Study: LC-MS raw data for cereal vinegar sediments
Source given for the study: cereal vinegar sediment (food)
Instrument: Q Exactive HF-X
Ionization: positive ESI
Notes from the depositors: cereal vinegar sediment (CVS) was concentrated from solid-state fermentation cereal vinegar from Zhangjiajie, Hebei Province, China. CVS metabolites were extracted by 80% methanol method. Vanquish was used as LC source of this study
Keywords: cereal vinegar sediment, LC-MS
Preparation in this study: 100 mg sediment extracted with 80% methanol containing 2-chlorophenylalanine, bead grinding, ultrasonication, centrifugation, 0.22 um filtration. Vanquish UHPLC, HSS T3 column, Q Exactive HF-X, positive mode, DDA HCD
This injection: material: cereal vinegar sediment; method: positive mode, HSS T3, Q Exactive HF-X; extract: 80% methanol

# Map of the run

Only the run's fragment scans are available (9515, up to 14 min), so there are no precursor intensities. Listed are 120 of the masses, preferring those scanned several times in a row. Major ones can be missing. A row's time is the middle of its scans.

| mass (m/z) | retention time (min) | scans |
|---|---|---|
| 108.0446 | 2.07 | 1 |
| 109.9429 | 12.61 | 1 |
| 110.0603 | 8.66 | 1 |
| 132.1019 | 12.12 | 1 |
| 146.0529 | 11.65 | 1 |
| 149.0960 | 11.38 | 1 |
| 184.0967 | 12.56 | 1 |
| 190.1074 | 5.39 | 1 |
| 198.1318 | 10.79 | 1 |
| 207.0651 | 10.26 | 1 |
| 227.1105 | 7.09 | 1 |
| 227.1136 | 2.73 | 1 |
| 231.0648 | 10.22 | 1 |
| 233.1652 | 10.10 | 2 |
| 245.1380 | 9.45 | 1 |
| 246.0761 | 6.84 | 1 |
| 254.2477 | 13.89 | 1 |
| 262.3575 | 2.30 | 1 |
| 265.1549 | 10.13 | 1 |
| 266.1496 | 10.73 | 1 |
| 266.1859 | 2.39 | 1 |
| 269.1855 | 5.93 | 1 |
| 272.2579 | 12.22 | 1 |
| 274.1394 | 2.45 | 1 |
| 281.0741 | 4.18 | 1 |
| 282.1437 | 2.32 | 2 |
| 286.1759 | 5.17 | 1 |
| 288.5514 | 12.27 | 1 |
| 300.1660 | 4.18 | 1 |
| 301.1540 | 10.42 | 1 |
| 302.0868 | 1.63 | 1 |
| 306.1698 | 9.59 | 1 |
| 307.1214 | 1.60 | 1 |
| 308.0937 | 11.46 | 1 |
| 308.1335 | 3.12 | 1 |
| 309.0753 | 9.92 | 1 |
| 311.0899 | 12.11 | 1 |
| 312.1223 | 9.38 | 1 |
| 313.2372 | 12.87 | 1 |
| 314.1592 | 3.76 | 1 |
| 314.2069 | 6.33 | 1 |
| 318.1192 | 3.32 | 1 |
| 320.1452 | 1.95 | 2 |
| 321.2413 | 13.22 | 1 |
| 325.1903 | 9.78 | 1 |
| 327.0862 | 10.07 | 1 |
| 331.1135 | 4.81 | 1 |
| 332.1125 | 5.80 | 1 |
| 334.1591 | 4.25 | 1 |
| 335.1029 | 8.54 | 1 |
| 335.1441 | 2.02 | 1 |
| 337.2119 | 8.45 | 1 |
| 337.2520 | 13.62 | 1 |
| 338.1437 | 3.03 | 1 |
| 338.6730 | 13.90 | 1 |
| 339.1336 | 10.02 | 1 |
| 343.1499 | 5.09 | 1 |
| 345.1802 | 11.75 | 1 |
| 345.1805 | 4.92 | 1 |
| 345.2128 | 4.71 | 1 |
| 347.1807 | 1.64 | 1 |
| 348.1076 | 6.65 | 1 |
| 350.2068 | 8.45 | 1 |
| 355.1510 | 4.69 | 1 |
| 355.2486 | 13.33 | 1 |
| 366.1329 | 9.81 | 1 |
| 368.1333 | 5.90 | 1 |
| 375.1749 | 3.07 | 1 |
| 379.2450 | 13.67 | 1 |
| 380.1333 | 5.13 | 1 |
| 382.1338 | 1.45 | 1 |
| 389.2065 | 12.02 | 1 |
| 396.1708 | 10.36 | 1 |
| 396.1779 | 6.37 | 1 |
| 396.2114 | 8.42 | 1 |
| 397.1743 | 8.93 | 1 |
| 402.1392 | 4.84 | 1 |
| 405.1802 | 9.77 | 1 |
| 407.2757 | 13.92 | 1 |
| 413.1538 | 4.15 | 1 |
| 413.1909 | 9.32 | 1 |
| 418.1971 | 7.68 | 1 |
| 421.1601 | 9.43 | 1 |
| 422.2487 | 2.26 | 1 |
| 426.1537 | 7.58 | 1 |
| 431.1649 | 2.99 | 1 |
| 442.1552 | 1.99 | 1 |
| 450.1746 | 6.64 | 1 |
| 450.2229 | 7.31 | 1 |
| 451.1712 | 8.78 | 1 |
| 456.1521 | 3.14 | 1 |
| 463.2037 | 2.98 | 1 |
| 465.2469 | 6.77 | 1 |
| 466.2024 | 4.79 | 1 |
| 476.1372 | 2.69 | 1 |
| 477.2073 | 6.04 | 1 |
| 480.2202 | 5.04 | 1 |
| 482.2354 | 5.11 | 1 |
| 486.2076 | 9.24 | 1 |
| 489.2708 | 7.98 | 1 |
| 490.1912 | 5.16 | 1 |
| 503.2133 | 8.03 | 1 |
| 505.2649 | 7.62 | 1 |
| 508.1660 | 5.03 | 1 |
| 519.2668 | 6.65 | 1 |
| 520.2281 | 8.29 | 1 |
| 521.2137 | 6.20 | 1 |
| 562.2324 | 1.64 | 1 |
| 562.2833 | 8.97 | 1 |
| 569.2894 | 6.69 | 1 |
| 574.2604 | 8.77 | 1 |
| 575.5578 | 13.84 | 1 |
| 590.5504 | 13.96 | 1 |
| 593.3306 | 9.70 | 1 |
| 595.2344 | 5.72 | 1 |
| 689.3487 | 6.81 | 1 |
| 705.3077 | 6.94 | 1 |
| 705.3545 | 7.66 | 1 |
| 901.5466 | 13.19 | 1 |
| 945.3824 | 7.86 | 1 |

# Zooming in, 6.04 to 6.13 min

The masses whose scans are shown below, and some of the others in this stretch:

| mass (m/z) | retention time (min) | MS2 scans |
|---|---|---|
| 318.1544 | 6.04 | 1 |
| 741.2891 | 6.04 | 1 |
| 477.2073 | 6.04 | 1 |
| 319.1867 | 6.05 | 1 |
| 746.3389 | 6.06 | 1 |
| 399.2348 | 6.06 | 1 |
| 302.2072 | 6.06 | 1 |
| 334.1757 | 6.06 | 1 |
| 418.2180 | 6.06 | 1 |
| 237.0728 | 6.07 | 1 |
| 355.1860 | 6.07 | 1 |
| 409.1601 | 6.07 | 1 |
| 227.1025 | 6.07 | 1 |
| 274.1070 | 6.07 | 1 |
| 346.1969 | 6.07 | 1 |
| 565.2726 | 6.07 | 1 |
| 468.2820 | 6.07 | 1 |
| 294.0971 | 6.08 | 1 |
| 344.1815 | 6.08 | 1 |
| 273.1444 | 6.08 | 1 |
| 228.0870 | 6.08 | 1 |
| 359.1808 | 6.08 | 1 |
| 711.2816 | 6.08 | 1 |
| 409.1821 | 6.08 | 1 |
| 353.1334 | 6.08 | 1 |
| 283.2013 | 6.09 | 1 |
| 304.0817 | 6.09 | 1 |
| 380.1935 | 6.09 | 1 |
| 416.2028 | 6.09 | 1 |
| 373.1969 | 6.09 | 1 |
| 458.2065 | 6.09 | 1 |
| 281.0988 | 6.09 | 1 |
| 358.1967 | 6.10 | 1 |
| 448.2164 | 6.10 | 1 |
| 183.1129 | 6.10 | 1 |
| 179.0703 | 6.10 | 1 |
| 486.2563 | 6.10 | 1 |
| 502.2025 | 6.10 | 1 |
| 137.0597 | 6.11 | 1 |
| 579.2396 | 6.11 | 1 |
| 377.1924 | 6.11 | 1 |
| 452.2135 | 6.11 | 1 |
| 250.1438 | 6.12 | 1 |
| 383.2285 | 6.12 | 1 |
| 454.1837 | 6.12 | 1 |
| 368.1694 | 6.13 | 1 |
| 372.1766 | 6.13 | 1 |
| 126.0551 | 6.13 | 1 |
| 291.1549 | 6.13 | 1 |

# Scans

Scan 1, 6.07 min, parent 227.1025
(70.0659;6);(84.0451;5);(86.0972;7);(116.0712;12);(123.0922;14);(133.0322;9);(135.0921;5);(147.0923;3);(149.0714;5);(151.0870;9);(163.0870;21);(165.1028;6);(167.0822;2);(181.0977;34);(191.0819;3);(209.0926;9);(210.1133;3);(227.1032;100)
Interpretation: Composition C10H15N2O4+; not identified further. Confidence 1.00.
Annotated peaks: 227.1032 = C10H15N2O4+ (precursor); 209.0926 = C10H13N2O3+ loss of H2O; 191.0819 = C10H11N2O2+ loss of 2 H2O; 181.0977 = C9H13N2O2+ loss of CH2O2; 167.0822 = C8H11N2O2+ loss of C2H4O2; 165.1028 = C9H13N2O+ loss of CH2O3; 163.0870 = C9H11N2O+ loss of CH2O2 + H2O; 151.0870 = C8H11N2O+ loss of C2H4O3; 149.0714 = C8H9N2O+ loss of C2H6O3; 147.0923 = C9H11N2+ loss of CH4O4; 135.0921 = C8H11N2+ loss of C2H4O4; 123.0922 = C7H11N2+; 116.0712 = C5H10NO2+; 86.0972 = C5H12N+; 84.0451 = C4H6NO+; 70.0659 = C4H8N+

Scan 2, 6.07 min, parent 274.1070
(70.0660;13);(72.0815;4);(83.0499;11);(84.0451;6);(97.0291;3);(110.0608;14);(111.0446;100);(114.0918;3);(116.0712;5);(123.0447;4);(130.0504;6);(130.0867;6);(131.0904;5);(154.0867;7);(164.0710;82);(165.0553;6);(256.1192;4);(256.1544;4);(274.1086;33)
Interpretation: Ion formula probably C15H16NO4+. Confidence 0.61.
Annotated peaks: 274.1086 = C15H16NO4+ (precursor); 165.0553 = C9H9O3+; 164.0710 = C9H10NO2+; 154.0867 = C8H12NO2+; 130.0504 = C5H8NO3+; 116.0712 = C5H10NO2+; 111.0446 = C6H7O2+; 110.0608 = C6H8NO+; 84.0451 = C4H6NO+; 83.0499 = C5H7O+; 70.0660 = C4H8N+

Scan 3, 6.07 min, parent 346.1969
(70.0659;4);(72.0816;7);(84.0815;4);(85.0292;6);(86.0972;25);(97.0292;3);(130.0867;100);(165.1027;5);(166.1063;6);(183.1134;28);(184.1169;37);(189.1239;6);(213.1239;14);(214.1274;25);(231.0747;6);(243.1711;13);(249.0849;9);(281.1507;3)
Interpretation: Ion formula probably C15H28N3O6+. Another ion of the same compound would help confirm this. Confidence 0.89.
Annotated peaks: 243.1711 = C12H23N2O3+; 213.1239 = C10H17N2O3+; 189.1239 = C8H17N2O3+; 183.1134 = C9H15N2O2+; 165.1027 = C9H13N2O+; 130.0867 = C6H12NO2+; 86.0972 = C5H12N+; 85.0292 = C4H5O2+; 72.0816 = C4H10N+; 70.0659 = C4H8N+

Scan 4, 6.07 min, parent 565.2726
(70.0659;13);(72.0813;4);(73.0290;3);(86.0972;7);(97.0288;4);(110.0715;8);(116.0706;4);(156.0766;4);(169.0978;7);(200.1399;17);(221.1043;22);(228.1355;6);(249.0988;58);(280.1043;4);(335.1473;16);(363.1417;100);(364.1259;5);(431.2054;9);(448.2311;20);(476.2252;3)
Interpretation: Likely formula C24H36N8O8 ([M+H]+, ion C24H37N8O8+). Confidence 0.98. Class: Polypeptides.
Annotated peaks: 448.2311 = C20H30N7O5+; 431.2054 = C20H27N6O5+; 364.1259 = C15H18N5O6+; 363.1417 = C15H19N6O5+; 228.1355 = C10H18N3O3+; 221.1043 = C10H13N4O2+; 200.1399 = C9H18N3O2+; 169.0978 = C8H13N2O2+; 116.0706 = C5H10NO2+; 110.0715 = C5H8N3+; 97.0288 = C5H5O2+; 86.0972 = C5H12N+; 72.0813 = C4H10N+; 70.0659 = C4H8N+

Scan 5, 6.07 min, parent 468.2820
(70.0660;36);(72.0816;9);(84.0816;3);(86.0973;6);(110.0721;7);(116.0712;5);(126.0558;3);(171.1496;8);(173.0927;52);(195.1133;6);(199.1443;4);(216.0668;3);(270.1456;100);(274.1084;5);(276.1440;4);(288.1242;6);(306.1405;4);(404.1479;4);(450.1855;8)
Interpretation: Likely formula C22H37N5O6 ([M+H]+, ion C22H38N5O6+). Confidence 0.98. Class: Polypeptides.
Annotated peaks: 270.1456 = C12H20N3O4+; 199.1443 = C10H19N2O2+; 195.1133 = C10H15N2O2+; 173.0927 = C7H13N2O3+; 171.1496 = C9H19N2O+; 116.0712 = C5H10NO2+; 110.0721 = C5H8N3+; 86.0973 = C5H12N+; 72.0816 = C4H10N+; 70.0660 = C4H8N+

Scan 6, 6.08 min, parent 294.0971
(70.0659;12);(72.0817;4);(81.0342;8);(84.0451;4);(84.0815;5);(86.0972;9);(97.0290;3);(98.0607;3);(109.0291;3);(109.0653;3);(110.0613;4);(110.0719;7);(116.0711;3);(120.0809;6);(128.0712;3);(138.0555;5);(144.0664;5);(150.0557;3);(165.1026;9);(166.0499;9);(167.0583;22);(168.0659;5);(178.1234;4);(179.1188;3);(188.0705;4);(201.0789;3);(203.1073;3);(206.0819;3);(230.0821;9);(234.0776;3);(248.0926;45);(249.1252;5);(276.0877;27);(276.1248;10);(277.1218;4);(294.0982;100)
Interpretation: Composition C14H16NO6+; not identified further. Confidence 0.98.
Annotated peaks: 294.0982 = C14H16NO6+ (precursor); 276.0877 = C14H14NO5+ loss of H2O; 248.0926 = C13H14NO4+ loss of CH2O2; 234.0776 = C12H12NO4+ loss of C2H4O2; 230.0821 = C13H12NO3+ loss of CH2O2 + H2O; 206.0819 = C11H12NO3+ loss of C3H4O3; 203.1073 = C13H15O2+ loss of CHNO4; 188.0705 = C11H10NO2+; 178.1234 = C11H16NO+; 168.0659 = C8H10NO3+; 167.0583 = C8H9NO3+•; 166.0499 = C8H8NO3+; 150.0557 = C8H8NO2+; 144.0664 = C6H10NO3+; 138.0555 = C7H8NO2+; 128.0712 = C6H10NO2+; 120.0809 = C8H10N+; 116.0711 = C5H10NO2+; 110.0613 = C6H8NO+; 109.0653 = C7H9O+; 109.0291 = C6H5O2+; 98.0607 = C5H8NO+; 97.0290 = C5H5O2+; 84.0815 = C5H10N+; 84.0451 = C4H6NO+; 81.0342 = C5H5O+; 72.0817 = C4H10N+; 70.0659 = C4H8N+

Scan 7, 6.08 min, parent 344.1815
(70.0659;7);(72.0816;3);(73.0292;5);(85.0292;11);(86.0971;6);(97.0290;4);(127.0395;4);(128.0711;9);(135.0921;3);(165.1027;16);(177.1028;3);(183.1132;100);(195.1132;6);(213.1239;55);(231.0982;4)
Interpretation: Likely formula C15H25N3O6 ([M+H]+, ion C15H26N3O6+). Confidence 0.96.
Annotated peaks: 231.0982 = C9H15N2O5+; 213.1239 = C10H17N2O3+; 195.1132 = C10H15N2O2+; 183.1132 = C9H15N2O2+; 165.1027 = C9H13N2O+; 128.0711 = C6H10NO2+; 97.0290 = C5H5O2+; 86.0971 = C5H12N+; 85.0292 = C4H5O2+; 73.0292 = C3H5O2+; 70.0659 = C4H8N+

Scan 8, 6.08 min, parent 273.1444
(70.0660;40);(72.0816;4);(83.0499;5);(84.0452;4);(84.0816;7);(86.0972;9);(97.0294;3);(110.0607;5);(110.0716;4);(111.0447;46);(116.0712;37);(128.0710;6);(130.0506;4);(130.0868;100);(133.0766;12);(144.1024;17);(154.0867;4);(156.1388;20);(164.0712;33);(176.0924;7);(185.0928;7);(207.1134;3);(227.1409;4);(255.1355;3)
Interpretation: Likely formula C12H20N2O5 ([M+H]+, ion C12H21N2O5+). Confidence 0.86. Class: Carboxylic acids and derivatives.
Annotated peaks: 227.1409 = C11H19N2O3+ loss of CH2O2; 185.0928 = C8H13N2O3+ loss of C4H8O2; 176.0924 = C7H14NO4+ loss of C5H7NO; 164.0712 = C9H10NO2+; 156.1388 = C9H18NO+; 144.1024 = C7H14NO2+; 133.0766 = C8H9N2+; 130.0868 = C6H12NO2+; 128.0710 = C6H10NO2+; 116.0712 = C5H10NO2+; 111.0447 = C6H7O2+; 110.0607 = C6H8NO+; 86.0972 = C5H12N+; 84.0816 = C5H10N+; 84.0452 = C4H6NO+; 83.0499 = C5H7O+; 72.0816 = C4H10N+; 70.0660 = C4H8N+

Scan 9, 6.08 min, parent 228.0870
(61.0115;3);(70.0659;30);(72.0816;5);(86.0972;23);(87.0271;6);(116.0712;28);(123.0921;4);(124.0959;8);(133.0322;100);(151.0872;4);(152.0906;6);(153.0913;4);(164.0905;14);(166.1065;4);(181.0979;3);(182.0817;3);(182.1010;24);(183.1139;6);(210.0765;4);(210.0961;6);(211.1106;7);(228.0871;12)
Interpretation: Ion formula probably C10H14NO5+.

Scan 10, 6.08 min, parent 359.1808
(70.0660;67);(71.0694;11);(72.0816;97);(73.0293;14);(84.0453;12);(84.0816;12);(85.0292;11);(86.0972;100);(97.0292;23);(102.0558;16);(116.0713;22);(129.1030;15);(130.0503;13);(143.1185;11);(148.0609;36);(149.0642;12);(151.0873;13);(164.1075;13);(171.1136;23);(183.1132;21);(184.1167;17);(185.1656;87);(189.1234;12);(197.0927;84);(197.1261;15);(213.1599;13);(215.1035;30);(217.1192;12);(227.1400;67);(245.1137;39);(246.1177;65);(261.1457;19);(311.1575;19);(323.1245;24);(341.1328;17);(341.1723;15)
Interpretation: Ion formula probably C16H27N2O7+. Another ion of the same compound would help confirm this. Confidence 0.67.
Annotated peaks: 341.1723 = C16H25N2O6+ loss of H2O; 261.1457 = C11H21N2O5+ loss of C5H6O2; 245.1137 = C10H17N2O5+; 227.1400 = C11H19N2O3+; 217.1192 = C9H17N2O4+; 215.1035 = C9H15N2O4+; 213.1599 = C11H21N2O2+; 197.0927 = C9H13N2O3+; 189.1234 = C8H17N2O3+; 185.1656 = C10H21N2O+; 183.1132 = C9H15N2O2+; 171.1136 = C8H15N2O2+; 164.1075 = C10H14NO+; 151.0873 = C8H11N2O+; 148.0609 = C5H10NO4+; 143.1185 = C7H15N2O+; 130.0503 = C5H8NO3+; 129.1030 = C6H13N2O+; 116.0713 = C5H10NO2+; 102.0558 = C4H8NO2+; 97.0292 = C5H5O2+; 86.0972 = C5H12N+; 85.0292 = C4H5O2+; 84.0816 = C5H10N+; 84.0453 = C4H6NO+; 73.0293 = C3H5O2+; 72.0816 = C4H10N+; 70.0660 = C4H8N+

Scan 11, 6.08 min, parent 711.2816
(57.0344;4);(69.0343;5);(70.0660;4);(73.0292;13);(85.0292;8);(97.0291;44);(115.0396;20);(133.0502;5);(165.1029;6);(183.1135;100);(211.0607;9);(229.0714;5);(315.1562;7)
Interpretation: Low-mass fragments fit 165.1029 C9H13N2O+, 133.0502 C5H9O4+, 115.0396 C5H7O3+, 97.0291 C5H5O2+, 85.0292 C4H5O2+, 73.0292 C3H5O2+, 69.0343 C4H5O+. Formula candidates: C29H47N2O18+, score 0.49. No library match.

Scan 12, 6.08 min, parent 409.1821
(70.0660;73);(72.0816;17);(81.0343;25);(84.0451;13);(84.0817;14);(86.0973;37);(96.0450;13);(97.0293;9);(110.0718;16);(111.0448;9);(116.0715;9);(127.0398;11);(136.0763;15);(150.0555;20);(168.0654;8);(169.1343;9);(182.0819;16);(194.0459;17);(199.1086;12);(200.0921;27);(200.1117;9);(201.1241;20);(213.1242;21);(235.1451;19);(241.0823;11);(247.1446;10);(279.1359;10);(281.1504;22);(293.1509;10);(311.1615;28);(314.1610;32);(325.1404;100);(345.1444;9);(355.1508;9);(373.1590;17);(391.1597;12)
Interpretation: Low-mass fragments fit 169.1343 C9H17N2O+, 136.0763 C8H10NO+, 127.0398 C6H7O3+, 116.0715 C5H10NO2+, 111.0448 C6H7O2+, 110.0718 C5H8N3+, 97.0293 C5H5O2+, 96.0450 C5H6NO+, 86.0973 C5H12N+, 84.0817 C5H10N+, 84.0451 C4H6NO+, 81.0343 C5H5O+, 72.0816 C4H10N+, 70.0660 C4H8N+. Often a marker: 110.0718 (histidine immonium), 86.0973 (leucine or isoleucine immonium), 70.0660 (proline immonium); isomers are possible. Formula candidates: C16H29N2O10+, score 0.16. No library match.

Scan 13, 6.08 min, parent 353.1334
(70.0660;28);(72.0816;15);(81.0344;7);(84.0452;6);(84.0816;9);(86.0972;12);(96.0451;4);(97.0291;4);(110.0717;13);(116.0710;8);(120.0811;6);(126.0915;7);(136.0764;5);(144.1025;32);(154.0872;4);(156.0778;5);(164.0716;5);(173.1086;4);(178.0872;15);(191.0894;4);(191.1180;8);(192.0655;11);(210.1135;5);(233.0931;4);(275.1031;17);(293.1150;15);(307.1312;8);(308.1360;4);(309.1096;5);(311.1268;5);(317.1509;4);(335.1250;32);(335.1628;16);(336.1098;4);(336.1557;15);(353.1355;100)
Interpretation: Ion formula probably C16H21N2O7+. This scan alone may not settle the call. Confidence 0.78.
Annotated peaks: 353.1355 = C16H21N2O7+ (precursor); 336.1098 = C16H18NO7+ loss of NH3; 335.1250 = C16H19N2O6+ loss of H2O; 309.1096 = C14H17N2O6+ loss of C2H4O; 307.1312 = C15H19N2O5+ loss of CH2O2; 293.1150 = C14H17N2O5+ loss of C2H4O2; 275.1031 = C14H15N2O4+ loss of C2H6O3; 233.0931 = C12H13N2O3+; 210.1135 = C11H16NO3+; 192.0655 = C10H10NO3+; 191.1180 = C11H15N2O+; 178.0872 = C10H12NO2+; 173.1086 = C11H13N2+; 164.0716 = C9H10NO2+; 154.0872 = C8H12NO2+; 144.1025 = C7H14NO2+; 136.0764 = C8H10NO+; 126.0915 = C7H12NO+; 120.0811 = C8H10N+; 116.0710 = C5H10NO2+; 97.0291 = C5H5O2+; 96.0451 = C5H6NO+; 86.0972 = C5H12N+; 84.0816 = C5H10N+; 84.0452 = C4H6NO+; 81.0344 = C5H5O+; 72.0816 = C4H10N+; 70.0660 = C4H8N+

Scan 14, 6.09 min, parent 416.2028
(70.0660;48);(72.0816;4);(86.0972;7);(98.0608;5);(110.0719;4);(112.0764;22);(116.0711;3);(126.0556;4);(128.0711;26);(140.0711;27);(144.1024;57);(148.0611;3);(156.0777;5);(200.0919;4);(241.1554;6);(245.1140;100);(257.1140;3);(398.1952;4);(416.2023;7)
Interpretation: Likely formula C18H29N3O8 ([M+H]+, ion C18H30N3O8+). Confidence 0.99.
Annotated peaks: 416.2023 = C18H30N3O8+ (precursor); 245.1140 = C10H17N2O5+; 241.1554 = C12H21N2O3+; 200.0919 = C9H14NO4+; 156.0777 = C6H10N3O2+; 144.1024 = C7H14NO2+; 140.0711 = C7H10NO2+; 128.0711 = C6H10NO2+; 126.0556 = C6H8NO2+; 112.0764 = C6H10NO+; 98.0608 = C5H8NO+; 86.0972 = C5H12N+; 72.0816 = C4H10N+; 70.0660 = C4H8N+

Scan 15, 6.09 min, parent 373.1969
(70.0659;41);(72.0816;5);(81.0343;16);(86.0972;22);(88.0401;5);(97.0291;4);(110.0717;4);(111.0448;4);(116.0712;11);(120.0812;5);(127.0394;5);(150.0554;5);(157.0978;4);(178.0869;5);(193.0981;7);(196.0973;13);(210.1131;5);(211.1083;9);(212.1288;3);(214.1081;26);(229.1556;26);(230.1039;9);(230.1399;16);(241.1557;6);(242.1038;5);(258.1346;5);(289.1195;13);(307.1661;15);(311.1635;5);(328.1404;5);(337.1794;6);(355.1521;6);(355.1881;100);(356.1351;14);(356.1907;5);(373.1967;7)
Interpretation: Likely formula C17H28N2O7 ([M+H]+, ion C17H29N2O7+). Confidence 0.85.
Annotated peaks: 373.1967 = C17H29N2O7+ (precursor); 355.1881 = C17H27N2O6+ loss of H2O; 328.1404 = C15H22NO7+ loss of C2H7N; 307.1661 = C16H23N2O4+; 289.1195 = C15H17N2O4+; 258.1346 = C12H20NO5+; 242.1038 = C11H16NO5+; 241.1557 = C12H21N2O3+; 230.1399 = C11H20NO4+; 230.1039 = C10H16NO5+; 229.1556 = C11H21N2O3+; 214.1081 = C10H16NO4+; 211.1083 = C10H15N2O3+; 210.1131 = C11H16NO3+; 196.0973 = C10H14NO3+; 193.0981 = C10H13N2O2+; 178.0869 = C10H12NO2+; 150.0554 = C8H8NO2+; 127.0394 = C6H7O3+; 120.0812 = C8H10N+; 116.0712 = C5H10NO2+; 88.0401 = C3H6NO2+; 86.0972 = C5H12N+; 81.0343 = C5H5O+; 72.0816 = C4H10N+; 70.0659 = C4H8N+

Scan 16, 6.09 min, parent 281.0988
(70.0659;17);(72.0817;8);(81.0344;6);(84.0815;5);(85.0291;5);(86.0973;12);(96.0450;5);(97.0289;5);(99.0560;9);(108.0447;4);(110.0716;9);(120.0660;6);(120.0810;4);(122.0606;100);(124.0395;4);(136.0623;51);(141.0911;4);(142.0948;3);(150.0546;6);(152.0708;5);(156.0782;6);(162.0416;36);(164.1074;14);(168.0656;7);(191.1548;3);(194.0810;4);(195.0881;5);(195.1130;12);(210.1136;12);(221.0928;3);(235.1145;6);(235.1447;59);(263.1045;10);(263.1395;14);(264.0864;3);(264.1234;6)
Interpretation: Low-mass fragments fit 162.0416 C6H4N5O+, 136.0623 C5H6N5+, 120.0660 C4H10NO3+, 110.0716 C5H8N3+, 99.0560 C4H7N2O+, 81.0344 C5H5O+, 72.0817 C4H10N+, 70.0659 C4H8N+. Often a marker: 136.0623 (protonated adenine), 70.0659 (proline immonium); isomers are possible. No confident formula. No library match.

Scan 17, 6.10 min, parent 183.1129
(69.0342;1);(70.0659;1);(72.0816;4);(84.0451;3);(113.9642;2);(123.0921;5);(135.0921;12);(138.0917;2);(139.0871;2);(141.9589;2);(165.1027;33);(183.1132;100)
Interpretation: Composition C9H15N2O2+; not identified further. Confidence 0.99.
Annotated peaks: 183.1132 = C9H15N2O2+ (precursor); 165.1027 = C9H13N2O+ loss of H2O; 139.0871 = C7H11N2O+ loss of C2H4O; 138.0917 = C8H12NO+ loss of CH3NO; 135.0921 = C8H11N2+ loss of CH4O2; 123.0921 = C7H11N2+ loss of C2H4O2; 84.0451 = C4H6NO+ loss of C5H9NO; 72.0816 = C4H10N+; 70.0659 = C4H8N+

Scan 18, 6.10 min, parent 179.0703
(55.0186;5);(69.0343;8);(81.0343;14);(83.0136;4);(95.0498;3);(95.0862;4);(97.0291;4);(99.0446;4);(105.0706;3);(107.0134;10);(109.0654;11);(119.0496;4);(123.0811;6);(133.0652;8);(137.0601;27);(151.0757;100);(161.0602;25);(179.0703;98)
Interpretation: Composition C10H11O3+; not identified further. Confidence 0.99.
Annotated peaks: 179.0703 = C10H11O3+ (precursor); 161.0602 = C10H9O2+ loss of H2O; 151.0757 = C9H11O2+ loss of CO; 137.0601 = C8H9O2+ loss of C2H2O; 133.0652 = C9H9O+ loss of CH2O2; 123.0811 = C8H11O+ loss of C2O2; 119.0496 = C8H7O+ loss of C2H4O2; 109.0654 = C7H9O+ loss of C3H2O2; 99.0446 = C5H7O2+ loss of C5H4O; 97.0291 = C5H5O2+ loss of C5H6O; 81.0343 = C5H5O+ loss of C5H6O2; 69.0343 = C4H5O+; 55.0186 = C3H3O+

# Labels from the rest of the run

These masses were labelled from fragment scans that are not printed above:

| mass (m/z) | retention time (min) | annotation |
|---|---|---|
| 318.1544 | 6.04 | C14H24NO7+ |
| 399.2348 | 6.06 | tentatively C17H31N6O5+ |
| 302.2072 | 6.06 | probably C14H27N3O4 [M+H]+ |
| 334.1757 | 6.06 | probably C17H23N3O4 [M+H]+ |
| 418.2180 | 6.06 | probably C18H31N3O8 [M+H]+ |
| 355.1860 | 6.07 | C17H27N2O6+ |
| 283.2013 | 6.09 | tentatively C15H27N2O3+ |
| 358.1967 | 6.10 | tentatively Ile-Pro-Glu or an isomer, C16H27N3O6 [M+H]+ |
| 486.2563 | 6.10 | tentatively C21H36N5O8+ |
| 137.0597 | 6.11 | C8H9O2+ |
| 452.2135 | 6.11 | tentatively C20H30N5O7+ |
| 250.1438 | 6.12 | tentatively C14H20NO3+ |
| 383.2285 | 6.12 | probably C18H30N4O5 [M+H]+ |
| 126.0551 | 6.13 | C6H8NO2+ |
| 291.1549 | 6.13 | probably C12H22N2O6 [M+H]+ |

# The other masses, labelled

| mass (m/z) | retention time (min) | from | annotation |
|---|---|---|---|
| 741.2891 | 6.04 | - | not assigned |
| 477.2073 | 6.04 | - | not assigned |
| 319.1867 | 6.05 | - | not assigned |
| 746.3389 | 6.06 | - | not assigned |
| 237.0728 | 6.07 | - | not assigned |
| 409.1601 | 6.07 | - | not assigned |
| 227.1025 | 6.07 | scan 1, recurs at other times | C10H15N2O4+ (perhaps background, or a peak's tail) |
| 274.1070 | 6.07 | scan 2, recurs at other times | tentatively C15H16NO4+ (perhaps background, or a peak's tail) |
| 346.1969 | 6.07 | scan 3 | tentatively C15H28N3O6+ |
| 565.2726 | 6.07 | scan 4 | probably C24H36N8O8 [M+H]+ |
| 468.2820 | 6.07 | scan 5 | probably C22H37N5O6 [M+H]+ |
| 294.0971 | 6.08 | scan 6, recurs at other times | C14H16NO6+ (perhaps background, or a peak's tail) |
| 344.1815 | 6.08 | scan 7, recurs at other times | probably C15H25N3O6 [M+H]+ (perhaps background, or a peak's tail) |
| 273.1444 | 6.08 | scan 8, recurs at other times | probably C12H20N2O5 [M+H]+ (perhaps background, or a peak's tail) |
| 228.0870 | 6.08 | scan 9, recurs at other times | tentatively C10H14NO5+ (perhaps background, or a peak's tail) |
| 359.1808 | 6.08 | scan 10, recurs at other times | tentatively C16H27N2O7+ (perhaps background, or a peak's tail) |
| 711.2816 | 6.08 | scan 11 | not assigned |
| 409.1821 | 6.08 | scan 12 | not assigned |
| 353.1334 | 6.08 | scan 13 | tentatively C16H21N2O7+ |
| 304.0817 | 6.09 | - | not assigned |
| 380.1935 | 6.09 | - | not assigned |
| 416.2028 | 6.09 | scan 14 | probably C18H29N3O8 [M+H]+ |
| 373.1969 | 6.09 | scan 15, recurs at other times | probably C17H28N2O7 [M+H]+ (perhaps background, or a peak's tail) |
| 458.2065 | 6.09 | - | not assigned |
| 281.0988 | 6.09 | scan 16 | not assigned |
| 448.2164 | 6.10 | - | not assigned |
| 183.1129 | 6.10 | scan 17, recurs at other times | C9H15N2O2+ (perhaps background, or a peak's tail) |
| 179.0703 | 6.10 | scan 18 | C10H11O3+ |
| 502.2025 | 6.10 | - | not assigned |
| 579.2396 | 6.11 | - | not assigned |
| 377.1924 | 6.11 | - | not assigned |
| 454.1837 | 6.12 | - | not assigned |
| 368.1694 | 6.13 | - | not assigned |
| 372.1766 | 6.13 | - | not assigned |